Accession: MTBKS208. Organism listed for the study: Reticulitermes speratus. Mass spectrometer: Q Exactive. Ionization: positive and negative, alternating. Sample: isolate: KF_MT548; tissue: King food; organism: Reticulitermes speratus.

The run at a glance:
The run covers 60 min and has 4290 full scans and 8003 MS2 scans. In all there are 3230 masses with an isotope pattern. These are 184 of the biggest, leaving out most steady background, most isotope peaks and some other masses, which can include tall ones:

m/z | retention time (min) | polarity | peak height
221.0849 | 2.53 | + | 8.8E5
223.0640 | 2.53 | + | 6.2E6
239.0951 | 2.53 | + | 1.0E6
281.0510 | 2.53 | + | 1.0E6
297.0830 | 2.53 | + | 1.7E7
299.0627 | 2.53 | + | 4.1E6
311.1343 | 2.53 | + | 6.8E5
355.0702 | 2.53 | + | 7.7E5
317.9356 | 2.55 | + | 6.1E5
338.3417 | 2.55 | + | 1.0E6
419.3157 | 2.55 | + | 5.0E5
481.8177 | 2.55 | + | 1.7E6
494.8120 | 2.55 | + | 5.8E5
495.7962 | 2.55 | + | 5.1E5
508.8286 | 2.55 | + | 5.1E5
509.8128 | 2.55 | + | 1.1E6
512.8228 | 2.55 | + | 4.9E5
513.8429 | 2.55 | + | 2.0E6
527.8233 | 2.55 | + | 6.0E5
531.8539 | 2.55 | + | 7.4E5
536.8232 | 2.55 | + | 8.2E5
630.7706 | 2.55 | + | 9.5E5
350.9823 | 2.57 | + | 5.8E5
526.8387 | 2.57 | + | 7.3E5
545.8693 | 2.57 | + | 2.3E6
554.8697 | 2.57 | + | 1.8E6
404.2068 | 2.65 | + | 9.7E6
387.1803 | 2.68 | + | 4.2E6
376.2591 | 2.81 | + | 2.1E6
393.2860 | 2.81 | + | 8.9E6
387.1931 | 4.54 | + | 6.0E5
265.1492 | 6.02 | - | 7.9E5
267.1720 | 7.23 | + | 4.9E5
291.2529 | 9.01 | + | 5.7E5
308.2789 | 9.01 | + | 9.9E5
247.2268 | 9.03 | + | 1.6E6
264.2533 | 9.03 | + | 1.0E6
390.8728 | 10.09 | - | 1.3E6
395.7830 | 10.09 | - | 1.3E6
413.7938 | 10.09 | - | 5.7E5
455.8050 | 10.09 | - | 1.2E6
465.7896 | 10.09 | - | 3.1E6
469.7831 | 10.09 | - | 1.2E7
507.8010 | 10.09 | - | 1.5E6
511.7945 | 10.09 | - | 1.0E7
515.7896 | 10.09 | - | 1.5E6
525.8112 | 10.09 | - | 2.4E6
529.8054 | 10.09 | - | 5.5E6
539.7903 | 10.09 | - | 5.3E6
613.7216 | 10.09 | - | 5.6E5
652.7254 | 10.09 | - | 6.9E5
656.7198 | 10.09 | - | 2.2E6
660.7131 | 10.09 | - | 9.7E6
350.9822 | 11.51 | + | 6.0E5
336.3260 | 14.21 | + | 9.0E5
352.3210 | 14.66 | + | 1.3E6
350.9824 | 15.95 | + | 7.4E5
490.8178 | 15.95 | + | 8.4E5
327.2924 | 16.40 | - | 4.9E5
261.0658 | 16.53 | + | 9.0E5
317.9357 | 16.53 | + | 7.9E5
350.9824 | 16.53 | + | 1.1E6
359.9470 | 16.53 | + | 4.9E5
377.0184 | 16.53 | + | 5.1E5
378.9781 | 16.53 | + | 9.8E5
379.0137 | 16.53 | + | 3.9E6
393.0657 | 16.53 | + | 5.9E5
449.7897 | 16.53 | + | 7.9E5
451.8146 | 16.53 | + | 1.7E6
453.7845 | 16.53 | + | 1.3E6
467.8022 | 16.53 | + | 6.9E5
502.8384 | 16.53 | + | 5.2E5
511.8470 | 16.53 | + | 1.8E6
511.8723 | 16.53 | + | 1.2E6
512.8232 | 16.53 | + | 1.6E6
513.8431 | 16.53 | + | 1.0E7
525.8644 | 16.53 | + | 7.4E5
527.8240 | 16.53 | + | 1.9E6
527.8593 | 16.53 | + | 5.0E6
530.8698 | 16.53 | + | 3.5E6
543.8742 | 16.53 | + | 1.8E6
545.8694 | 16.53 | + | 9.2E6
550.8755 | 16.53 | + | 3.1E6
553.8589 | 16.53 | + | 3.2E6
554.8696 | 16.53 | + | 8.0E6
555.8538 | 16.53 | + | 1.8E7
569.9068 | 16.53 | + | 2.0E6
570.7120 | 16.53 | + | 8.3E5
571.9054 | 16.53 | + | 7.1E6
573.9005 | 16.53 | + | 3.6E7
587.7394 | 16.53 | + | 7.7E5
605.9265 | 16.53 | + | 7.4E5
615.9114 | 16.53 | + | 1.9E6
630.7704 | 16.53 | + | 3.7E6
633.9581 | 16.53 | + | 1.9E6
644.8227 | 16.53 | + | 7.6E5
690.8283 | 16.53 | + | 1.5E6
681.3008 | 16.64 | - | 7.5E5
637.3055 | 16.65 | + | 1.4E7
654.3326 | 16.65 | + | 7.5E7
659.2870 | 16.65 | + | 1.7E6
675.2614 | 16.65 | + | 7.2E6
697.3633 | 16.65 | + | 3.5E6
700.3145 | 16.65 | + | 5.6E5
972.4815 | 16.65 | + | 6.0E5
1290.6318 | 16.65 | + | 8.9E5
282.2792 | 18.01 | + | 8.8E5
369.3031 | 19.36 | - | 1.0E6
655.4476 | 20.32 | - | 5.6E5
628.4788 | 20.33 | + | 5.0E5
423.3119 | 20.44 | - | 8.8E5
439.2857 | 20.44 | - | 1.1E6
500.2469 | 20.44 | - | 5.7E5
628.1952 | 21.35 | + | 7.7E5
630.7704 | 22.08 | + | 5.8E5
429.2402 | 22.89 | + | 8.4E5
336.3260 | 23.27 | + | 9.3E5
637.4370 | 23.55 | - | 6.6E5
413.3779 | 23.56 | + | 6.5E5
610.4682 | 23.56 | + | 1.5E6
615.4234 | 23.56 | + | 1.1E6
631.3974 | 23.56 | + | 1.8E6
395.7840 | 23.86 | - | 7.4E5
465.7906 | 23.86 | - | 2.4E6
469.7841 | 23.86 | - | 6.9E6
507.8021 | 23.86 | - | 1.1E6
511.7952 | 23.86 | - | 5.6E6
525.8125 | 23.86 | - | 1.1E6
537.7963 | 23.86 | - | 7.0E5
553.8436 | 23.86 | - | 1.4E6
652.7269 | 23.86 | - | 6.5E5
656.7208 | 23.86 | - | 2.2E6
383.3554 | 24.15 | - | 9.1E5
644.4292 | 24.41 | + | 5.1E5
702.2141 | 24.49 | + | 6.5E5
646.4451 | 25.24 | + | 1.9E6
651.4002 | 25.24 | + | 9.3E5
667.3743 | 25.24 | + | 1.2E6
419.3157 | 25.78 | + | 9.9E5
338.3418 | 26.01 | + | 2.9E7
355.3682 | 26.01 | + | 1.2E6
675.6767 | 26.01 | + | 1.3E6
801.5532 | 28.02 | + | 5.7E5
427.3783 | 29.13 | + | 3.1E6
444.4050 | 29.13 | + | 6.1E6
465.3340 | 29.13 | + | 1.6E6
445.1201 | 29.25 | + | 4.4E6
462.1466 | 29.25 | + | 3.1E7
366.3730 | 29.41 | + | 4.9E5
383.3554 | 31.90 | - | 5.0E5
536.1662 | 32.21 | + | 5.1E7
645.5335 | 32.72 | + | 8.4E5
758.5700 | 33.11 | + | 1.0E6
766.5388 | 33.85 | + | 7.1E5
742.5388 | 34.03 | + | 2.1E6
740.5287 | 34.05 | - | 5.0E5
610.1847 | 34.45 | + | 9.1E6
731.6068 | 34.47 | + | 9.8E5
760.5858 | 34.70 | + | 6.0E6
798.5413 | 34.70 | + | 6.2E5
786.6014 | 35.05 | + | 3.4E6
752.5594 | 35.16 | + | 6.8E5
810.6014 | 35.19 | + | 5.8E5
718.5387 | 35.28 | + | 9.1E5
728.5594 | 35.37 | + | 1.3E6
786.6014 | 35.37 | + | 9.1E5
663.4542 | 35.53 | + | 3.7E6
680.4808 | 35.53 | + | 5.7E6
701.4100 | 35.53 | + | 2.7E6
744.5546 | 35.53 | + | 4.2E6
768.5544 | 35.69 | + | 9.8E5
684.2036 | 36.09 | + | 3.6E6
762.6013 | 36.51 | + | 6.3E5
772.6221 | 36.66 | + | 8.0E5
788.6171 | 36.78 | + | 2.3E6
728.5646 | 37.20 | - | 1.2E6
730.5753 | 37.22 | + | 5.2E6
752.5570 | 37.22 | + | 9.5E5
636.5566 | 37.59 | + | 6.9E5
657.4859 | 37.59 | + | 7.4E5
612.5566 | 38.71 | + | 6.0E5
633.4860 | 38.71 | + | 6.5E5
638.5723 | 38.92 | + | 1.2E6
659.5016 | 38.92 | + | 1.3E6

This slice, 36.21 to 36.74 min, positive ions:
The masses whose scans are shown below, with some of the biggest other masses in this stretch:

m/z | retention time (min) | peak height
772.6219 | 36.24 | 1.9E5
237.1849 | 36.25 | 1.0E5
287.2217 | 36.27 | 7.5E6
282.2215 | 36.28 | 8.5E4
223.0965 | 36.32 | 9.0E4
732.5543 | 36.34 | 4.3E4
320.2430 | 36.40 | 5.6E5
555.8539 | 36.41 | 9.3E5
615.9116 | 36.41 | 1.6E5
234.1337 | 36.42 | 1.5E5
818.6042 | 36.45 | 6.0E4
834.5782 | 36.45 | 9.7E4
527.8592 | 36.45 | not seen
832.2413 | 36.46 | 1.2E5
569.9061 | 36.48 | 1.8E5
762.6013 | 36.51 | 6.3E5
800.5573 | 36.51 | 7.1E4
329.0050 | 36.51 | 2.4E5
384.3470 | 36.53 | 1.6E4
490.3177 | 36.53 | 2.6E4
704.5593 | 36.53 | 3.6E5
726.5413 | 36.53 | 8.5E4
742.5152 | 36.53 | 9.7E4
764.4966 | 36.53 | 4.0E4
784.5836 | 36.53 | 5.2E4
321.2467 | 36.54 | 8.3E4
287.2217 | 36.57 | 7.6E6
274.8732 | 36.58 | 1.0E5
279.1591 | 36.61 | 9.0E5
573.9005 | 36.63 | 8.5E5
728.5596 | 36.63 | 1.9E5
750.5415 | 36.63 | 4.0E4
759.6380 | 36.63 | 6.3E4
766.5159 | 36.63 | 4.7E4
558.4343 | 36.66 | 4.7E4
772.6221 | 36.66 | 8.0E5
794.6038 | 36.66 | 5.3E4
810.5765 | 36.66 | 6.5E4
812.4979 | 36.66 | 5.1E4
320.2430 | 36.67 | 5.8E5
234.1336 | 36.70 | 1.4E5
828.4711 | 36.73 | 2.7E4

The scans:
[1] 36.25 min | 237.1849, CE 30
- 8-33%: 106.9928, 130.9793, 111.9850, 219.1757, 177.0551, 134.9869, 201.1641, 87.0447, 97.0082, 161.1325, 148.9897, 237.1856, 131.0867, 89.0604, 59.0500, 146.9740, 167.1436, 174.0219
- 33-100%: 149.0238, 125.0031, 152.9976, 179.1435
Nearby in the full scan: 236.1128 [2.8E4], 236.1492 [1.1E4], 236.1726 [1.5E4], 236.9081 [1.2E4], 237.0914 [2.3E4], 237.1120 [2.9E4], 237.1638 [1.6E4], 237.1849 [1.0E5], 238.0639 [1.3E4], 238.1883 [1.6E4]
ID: Ion C15H25O2+, likely [M+H]+ of C15H24O2; structure open. Much of the strong signal is not assigned to this ion.

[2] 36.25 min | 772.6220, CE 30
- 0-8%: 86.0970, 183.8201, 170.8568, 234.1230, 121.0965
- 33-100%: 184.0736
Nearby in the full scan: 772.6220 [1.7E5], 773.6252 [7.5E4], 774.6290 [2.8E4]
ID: Level 3: PC O-36:2 | C44H86NO7P | [M+H]+.
Fragment ions:
- 184.0736: C5H15NO4P+
- 86.0970: C5H12N+

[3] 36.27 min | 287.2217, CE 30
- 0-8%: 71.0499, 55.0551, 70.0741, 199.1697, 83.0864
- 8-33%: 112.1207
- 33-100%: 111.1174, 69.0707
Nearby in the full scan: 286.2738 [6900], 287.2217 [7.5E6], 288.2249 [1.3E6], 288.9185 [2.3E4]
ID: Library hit: 2,2,4-Trimethyl-1,3-pentadienol diisobutyrate; C16H30O4; [M+H]+; CC(C)C(=O)OCC(C)(C)C(OC(=O)C(C)C)C(C)C.
Fragment ions:
- 111.1174: C8H15+ (C8H16O4 lost)
- 71.0499: C4H7O+ from *C(=O)C(C)C
- 69.0707: C5H9+
- 55.0551: C4H7+

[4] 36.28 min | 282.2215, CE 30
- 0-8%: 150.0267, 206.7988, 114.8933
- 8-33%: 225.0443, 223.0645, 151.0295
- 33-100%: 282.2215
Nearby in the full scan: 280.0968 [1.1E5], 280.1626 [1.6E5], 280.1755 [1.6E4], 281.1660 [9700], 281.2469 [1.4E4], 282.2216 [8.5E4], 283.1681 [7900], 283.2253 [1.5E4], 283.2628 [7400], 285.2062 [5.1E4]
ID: Likely siloxane background ion.

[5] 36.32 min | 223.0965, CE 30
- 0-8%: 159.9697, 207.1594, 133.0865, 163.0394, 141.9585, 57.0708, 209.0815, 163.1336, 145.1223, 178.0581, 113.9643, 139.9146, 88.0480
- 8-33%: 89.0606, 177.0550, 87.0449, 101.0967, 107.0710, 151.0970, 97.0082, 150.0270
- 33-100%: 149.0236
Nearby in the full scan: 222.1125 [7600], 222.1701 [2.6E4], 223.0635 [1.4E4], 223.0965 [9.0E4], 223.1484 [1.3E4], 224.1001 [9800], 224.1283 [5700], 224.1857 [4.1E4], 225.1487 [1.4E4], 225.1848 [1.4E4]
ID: Likely Diethyl phthalate, CCOC(=O)c1ccccc1C(=O)OCC (C12H14O4, [M+H]+).
Structure candidates for C12H14O4 [M+H]+, most likely first:
- 0.85 Diethyl phthalate, CCOC(=O)c1ccccc1C(=O)OCC
- 0.15 not listed
Fragment ions:
- 209.0815: C11H13O4+ (CH2 lost)
- 177.0550: C10H9O3+ (C2H6O lost)
- 163.0394: C9H7O3+ (C3H8O lost)
- 149.0236: C8H5O3+ (C4H10O lost)
- 107.0710: C4H11O3+ (C8H4O lost)
- 89.0606: C4H9O2+ (C8H6O2 lost)
- 87.0449: C4H7O2+ (C8H8O2 lost)
- 57.0708: C4H9+ (C8H6O4 lost)

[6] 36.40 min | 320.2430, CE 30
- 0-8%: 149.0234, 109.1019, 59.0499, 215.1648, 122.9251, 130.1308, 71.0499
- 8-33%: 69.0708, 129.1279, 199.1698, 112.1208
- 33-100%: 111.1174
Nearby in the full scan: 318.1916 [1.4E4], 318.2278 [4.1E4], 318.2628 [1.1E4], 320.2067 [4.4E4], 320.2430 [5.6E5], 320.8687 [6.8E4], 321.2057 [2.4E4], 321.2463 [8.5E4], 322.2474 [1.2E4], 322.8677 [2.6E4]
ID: Ion C16H34NO5+, likely [M+NH4]+ of C16H30O5; structure open.
Fragment ions:
- 199.1698: C12H23O2+ (C4H11NO3 lost)
- 129.1279: C8H17O+ (C8H17NO4 lost)
- 111.1174: C8H15+
- 69.0708: C5H9+

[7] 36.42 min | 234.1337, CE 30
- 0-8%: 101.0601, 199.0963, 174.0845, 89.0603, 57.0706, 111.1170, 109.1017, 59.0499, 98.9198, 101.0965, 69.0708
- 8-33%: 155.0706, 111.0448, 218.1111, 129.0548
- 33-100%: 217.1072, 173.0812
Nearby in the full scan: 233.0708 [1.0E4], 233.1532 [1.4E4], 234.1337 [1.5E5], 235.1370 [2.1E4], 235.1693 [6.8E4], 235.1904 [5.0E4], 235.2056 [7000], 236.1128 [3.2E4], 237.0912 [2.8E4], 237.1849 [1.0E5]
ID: Composition C10H20NO5+; not identified further.
Fragment ions:
- 217.1072: C10H17O5+ (NH3 lost)
- 199.0963: C10H15O4+ (H2O + NH3 lost)
- 173.0812: C8H13O4+ (C2H7NO lost)
- 155.0706: C8H11O3+
- 129.0548: C6H9O3+ (C4H11NO2 lost)
- 111.0448: C6H7O2+
- 101.0601: C5H9O2+ (C5H11NO3 lost)
- 89.0603: C4H9O2+ (C6H11NO3 lost)

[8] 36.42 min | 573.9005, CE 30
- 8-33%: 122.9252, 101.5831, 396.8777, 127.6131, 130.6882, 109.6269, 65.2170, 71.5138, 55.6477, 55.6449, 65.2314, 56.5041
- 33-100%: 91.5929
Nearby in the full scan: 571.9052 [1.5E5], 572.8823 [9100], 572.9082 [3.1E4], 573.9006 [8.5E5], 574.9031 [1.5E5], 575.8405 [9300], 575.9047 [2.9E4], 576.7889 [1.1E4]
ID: Likely inorganic or metal-containing ion. This scan alone may not settle the call.

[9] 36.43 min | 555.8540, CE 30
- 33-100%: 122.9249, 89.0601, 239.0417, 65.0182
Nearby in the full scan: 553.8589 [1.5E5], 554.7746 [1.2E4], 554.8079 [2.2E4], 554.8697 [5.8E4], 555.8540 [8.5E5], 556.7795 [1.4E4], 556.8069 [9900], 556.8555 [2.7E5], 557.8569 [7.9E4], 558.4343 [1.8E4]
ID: Likely inorganic or metal-containing ion. This scan alone may not settle the call.

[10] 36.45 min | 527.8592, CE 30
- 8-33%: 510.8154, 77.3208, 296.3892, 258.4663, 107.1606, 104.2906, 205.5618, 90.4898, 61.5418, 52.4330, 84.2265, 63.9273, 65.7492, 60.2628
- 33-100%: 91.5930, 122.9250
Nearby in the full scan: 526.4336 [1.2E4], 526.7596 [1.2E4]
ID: Likely inorganic or metal-containing ion. This scan alone may not settle the call.

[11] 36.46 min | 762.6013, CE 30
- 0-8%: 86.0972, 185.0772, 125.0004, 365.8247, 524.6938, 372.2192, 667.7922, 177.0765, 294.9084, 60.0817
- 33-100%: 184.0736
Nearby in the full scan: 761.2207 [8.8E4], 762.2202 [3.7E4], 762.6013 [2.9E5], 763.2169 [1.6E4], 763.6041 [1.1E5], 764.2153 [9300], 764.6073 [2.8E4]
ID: Fragments are those of a phosphatidylcholine. Mass fits PC 34:0, C42H84NO8P, as [M+H]+.
Fragment ions:
- 184.0736: C5H15NO4P+
- 86.0972: C5H12N+

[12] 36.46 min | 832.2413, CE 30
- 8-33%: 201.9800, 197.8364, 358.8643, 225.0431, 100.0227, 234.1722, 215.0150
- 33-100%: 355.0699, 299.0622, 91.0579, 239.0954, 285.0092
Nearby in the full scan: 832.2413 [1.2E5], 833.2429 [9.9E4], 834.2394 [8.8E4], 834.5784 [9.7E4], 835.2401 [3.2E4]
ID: Likely siloxane background ion. This scan alone may not settle the call.

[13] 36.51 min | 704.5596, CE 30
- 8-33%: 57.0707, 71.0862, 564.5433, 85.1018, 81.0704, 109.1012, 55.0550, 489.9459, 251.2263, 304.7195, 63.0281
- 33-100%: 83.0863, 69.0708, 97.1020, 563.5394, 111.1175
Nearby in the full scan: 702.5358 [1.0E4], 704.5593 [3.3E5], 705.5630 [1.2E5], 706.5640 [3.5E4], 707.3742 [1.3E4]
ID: Composition C39H79NO7P+; not identified further.
Fragment ions:
- 111.1175: C8H15+
- 109.1012: C8H13+
- 97.1020: C7H13+
- 85.1018: C6H13+
- 83.0863: C6H11+
- 81.0704: C6H9+
- 71.0862: C5H11+
- 69.0708: C5H9+
- 57.0707: C4H9+
- 55.0550: C4H7+

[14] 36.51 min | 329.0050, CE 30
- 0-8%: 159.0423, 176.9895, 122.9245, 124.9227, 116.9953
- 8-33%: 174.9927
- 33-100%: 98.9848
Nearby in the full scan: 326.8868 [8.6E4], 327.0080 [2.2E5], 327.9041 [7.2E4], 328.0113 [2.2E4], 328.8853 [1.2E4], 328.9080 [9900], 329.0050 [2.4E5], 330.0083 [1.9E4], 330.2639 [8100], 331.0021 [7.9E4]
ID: Ranked ion formulas (unconfirmed): C6H11N4O8P2+ 0.12.

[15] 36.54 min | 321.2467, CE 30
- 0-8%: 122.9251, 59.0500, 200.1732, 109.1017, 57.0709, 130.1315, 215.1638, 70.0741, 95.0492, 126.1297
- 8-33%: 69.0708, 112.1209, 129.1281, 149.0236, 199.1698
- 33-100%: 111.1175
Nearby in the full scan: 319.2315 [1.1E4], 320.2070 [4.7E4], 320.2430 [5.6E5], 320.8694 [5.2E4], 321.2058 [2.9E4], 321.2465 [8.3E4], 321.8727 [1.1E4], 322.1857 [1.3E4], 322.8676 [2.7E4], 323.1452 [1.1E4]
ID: Ion C16H34NO5+, likely [M+NH4]+ of C16H30O5; structure open. The selected precursor is its M+1 isotope peak. The spectrum may be mixed.

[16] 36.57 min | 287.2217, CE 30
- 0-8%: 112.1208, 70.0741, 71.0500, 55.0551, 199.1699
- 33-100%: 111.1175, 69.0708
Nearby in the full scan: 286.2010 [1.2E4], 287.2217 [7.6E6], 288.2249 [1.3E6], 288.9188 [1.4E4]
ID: 2,2,4-Trimethyl-1,3-pentadienol diisobutyrate, C16H30O4, [M+H]+, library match (level 2). SMILES CC(C)C(=O)OCC(C)(C)C(OC(=O)C(C)C)C(C)C.
Fragment ions:
- 111.1175: C8H15+ (C8H16O4 lost)
- 71.0500: C4H7O+ from *C(=O)C(C)C
- 69.0708: C5H9+
- 55.0551: C4H7+

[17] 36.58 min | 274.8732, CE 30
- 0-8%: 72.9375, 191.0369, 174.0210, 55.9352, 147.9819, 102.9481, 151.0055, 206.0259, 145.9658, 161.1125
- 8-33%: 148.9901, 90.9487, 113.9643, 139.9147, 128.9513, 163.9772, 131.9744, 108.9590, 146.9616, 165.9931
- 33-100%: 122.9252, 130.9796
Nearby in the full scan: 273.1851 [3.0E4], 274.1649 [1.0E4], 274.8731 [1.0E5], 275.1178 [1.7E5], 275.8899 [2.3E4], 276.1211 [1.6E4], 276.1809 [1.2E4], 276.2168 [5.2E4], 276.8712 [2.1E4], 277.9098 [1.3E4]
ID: Likely inorganic or metal-containing ion. The spectrum may be mixed.

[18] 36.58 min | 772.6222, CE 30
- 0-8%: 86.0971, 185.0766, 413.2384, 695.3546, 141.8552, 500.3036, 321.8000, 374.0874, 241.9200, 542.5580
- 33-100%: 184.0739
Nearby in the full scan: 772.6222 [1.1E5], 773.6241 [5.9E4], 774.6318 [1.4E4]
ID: Lipid: PC O-36:2 (C44H86NO7P, [M+H]+).
Fragment ions:
- 184.0739: C5H15NO4P+
- 86.0971: C5H12N+

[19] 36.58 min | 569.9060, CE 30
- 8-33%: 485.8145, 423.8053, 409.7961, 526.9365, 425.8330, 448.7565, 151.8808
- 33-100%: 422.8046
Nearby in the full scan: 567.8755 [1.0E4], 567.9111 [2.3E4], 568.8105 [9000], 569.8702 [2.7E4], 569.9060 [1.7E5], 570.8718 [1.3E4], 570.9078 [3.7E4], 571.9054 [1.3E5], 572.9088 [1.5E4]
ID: Likely inorganic or metal-containing ion.

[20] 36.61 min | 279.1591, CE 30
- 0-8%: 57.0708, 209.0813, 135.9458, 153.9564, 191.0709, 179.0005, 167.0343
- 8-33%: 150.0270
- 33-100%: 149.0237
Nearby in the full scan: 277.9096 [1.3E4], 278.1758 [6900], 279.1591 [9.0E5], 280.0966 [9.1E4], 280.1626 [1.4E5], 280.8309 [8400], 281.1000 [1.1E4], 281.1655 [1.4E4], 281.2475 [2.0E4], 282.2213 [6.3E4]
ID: Tentatively Dibutyl phthalate, CCCCOC(=O)c1ccccc1C(=O)OCCCC or a related isomer (C16H22O4, [M+H]+).
Fragment ions:
- 209.0813: C11H13O4+ (C5H10 lost)
- 149.0237: C8H5O3+ (C8H18O lost)
- 57.0708: C4H9+

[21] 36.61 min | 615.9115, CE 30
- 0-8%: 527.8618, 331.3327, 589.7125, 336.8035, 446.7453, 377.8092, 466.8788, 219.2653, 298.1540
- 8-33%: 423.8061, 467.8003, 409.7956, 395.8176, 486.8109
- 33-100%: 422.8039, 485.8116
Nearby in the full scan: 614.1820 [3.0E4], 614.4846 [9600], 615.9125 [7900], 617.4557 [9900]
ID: Likely inorganic or metal-containing ion.

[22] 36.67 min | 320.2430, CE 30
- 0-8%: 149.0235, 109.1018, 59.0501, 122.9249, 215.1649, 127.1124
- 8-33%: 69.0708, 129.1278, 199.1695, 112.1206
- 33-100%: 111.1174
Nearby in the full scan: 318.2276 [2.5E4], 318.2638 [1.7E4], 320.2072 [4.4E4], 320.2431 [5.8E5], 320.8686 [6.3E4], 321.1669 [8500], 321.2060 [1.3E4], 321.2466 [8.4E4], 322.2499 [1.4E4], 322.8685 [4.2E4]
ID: Ion C16H34NO5+, likely [M+NH4]+ of C16H30O5; structure open.
Fragment ions:
- 199.1695: C12H23O2+ (C4H11NO3 lost)
- 129.1278: C8H17O+ (C8H17NO4 lost)
- 111.1174: C8H15+
- 109.1018: C8H13+
- 69.0708: C5H9+

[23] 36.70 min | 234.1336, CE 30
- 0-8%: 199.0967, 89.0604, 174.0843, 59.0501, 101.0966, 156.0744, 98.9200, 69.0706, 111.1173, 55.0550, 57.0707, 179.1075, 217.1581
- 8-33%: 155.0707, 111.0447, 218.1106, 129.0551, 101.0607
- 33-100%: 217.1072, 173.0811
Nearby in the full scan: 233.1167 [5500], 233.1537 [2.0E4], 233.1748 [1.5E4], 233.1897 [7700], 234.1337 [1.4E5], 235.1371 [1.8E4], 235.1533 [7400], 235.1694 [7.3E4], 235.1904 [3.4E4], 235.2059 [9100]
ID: Composition C10H20NO5+; not identified further.
Fragment ions:
- 217.1072: C10H17O5+ (NH3 lost)
- 199.0967: C10H15O4+ (H2O + NH3 lost)
- 173.0811: C8H13O4+ (C2H7NO lost)
- 155.0707: C8H11O3+
- 129.0551: C6H9O3+ (C4H11NO2 lost)
- 111.0447: C6H7O2+
- 101.0607: C5H9O2+ (C5H11NO3 lost)
- 89.0604: C4H9O2+ (C6H11NO3 lost)
- 59.0501: C3H7O+ (C7H13NO4 lost)

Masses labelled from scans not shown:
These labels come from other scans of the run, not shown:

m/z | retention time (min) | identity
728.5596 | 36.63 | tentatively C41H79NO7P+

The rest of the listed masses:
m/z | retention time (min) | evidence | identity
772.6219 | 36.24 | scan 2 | PC O-36:2, C44H86NO7P [M+H]+
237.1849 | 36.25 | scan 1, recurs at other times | probably C15H24O2 [M+H]+ (the spectrum may be mixed) (perhaps background, or a peak's tail)
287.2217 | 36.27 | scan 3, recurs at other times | putatively 2,2,4-Trimethyl-1,3-pentadienol diisobutyrate, C16H30O4 [M+H]+, usually a lab contaminant (perhaps background, or a peak's tail)
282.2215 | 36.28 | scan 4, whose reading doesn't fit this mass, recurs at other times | not assigned (perhaps background, or a peak's tail)
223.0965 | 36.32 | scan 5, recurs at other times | likely Diethyl phthalate, C12H14O4 [M+H]+, usually a lab contaminant (perhaps background, or a peak's tail)
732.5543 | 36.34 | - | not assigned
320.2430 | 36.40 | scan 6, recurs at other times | probably C16H30O5 [M+NH4]+ (perhaps background, or a peak's tail)
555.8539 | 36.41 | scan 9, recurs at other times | probably an inorganic or metal-containing ion (perhaps background, or a peak's tail)
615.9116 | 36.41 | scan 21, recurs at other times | probably an inorganic or metal-containing ion (perhaps background, or a peak's tail)
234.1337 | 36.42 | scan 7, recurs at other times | C10H20NO5+ (perhaps background, or a peak's tail)
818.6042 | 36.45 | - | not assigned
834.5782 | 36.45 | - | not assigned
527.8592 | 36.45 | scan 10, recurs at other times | probably an inorganic or metal-containing ion (not in the survey scan, so doubtful) (perhaps background, or a peak's tail)
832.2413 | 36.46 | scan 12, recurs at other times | probably a siloxane background ion (perhaps background, or a peak's tail)
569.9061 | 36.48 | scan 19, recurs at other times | probably an inorganic or metal-containing ion (perhaps background, or a peak's tail)
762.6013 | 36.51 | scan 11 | PC 34:0, C42H84NO8P [M+H]+
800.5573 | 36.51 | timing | probably [M+K]+ of the molecule that gives 762.6013 (PC 34:0)
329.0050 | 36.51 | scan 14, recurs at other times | not assigned (perhaps background, or a peak's tail)
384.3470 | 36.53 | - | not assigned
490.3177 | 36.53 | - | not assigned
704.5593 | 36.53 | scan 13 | C39H79NO7P+, which with 726.5413 and 742.5152 fits [M+H]+ of C39H78NO7P
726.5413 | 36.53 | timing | probably [M+Na]+ of the molecule that gives 704.5593 (C39H78NO7P)
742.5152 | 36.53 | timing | probably [M+K]+ of the molecule that gives 704.5593 (C39H78NO7P)
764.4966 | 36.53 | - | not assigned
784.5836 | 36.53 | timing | probably [M+Na]+ of the molecule that gives 762.6013 (PC 34:0)
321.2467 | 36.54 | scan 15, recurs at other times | perhaps an isotope peak of C16H34NO5+ (perhaps background, or a peak's tail)
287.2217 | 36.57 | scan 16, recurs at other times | putatively 2,2,4-Trimethyl-1,3-pentadienol diisobutyrate, C16H30O4 [M+H]+, usually a lab contaminant (perhaps background, or a peak's tail)
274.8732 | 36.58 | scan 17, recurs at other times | probably an inorganic or metal-containing ion (perhaps background, or a peak's tail)
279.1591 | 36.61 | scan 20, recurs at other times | tentatively Dibutyl phthalate or an isomer, C16H22O4 [M+H]+, usually a lab contaminant (perhaps background, or a peak's tail)
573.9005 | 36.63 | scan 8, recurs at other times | probably an inorganic or metal-containing ion (perhaps background, or a peak's tail)
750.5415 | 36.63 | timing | probably [M+Na]+ of the molecule that gives 728.5596 (tentatively C41H78NO7P)
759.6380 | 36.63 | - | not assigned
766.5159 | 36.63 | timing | probably [M+K]+ of the molecule that gives 728.5596 (tentatively C41H78NO7P)
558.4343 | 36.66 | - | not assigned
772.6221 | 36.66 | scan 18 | PC O-36:2, C44H86NO7P [M+H]+
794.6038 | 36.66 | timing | probably [M+Na]+ of the molecule that gives 772.6221 (PC O-36:2)
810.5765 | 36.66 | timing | probably [M+K]+ of the molecule that gives 772.6221 (PC O-36:2)
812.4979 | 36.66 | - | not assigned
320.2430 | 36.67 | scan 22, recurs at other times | probably C16H30O5 [M+NH4]+ (perhaps background, or a peak's tail)
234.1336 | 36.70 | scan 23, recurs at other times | C10H20NO5+ (perhaps background, or a peak's tail)
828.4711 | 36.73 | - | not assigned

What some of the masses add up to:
- At 36.51 min, 3 masses probably come from one molecule, PC 34:0 (C42H84NO8P): 762.6013 [M+H]+, 784.5836 [M+Na]+ and 800.5573 [M+K]+.
- At 36.53 min, 3 masses probably come from one molecule, C39H78NO7P: 704.5593 [M+H]+, 726.5413 [M+Na]+ and 742.5152 [M+K]+.
- At 36.63 min, 3 masses probably come from one molecule, C41H78NO7P: 728.5596 [M+H]+, 750.5415 [M+Na]+ and 766.5159 [M+K]+.
- At 36.66 min, 3 masses probably come from one molecule, PC O-36:2 (C44H86NO7P): 772.6221 [M+H]+, 794.6038 [M+Na]+ and 810.5765 [M+K]+.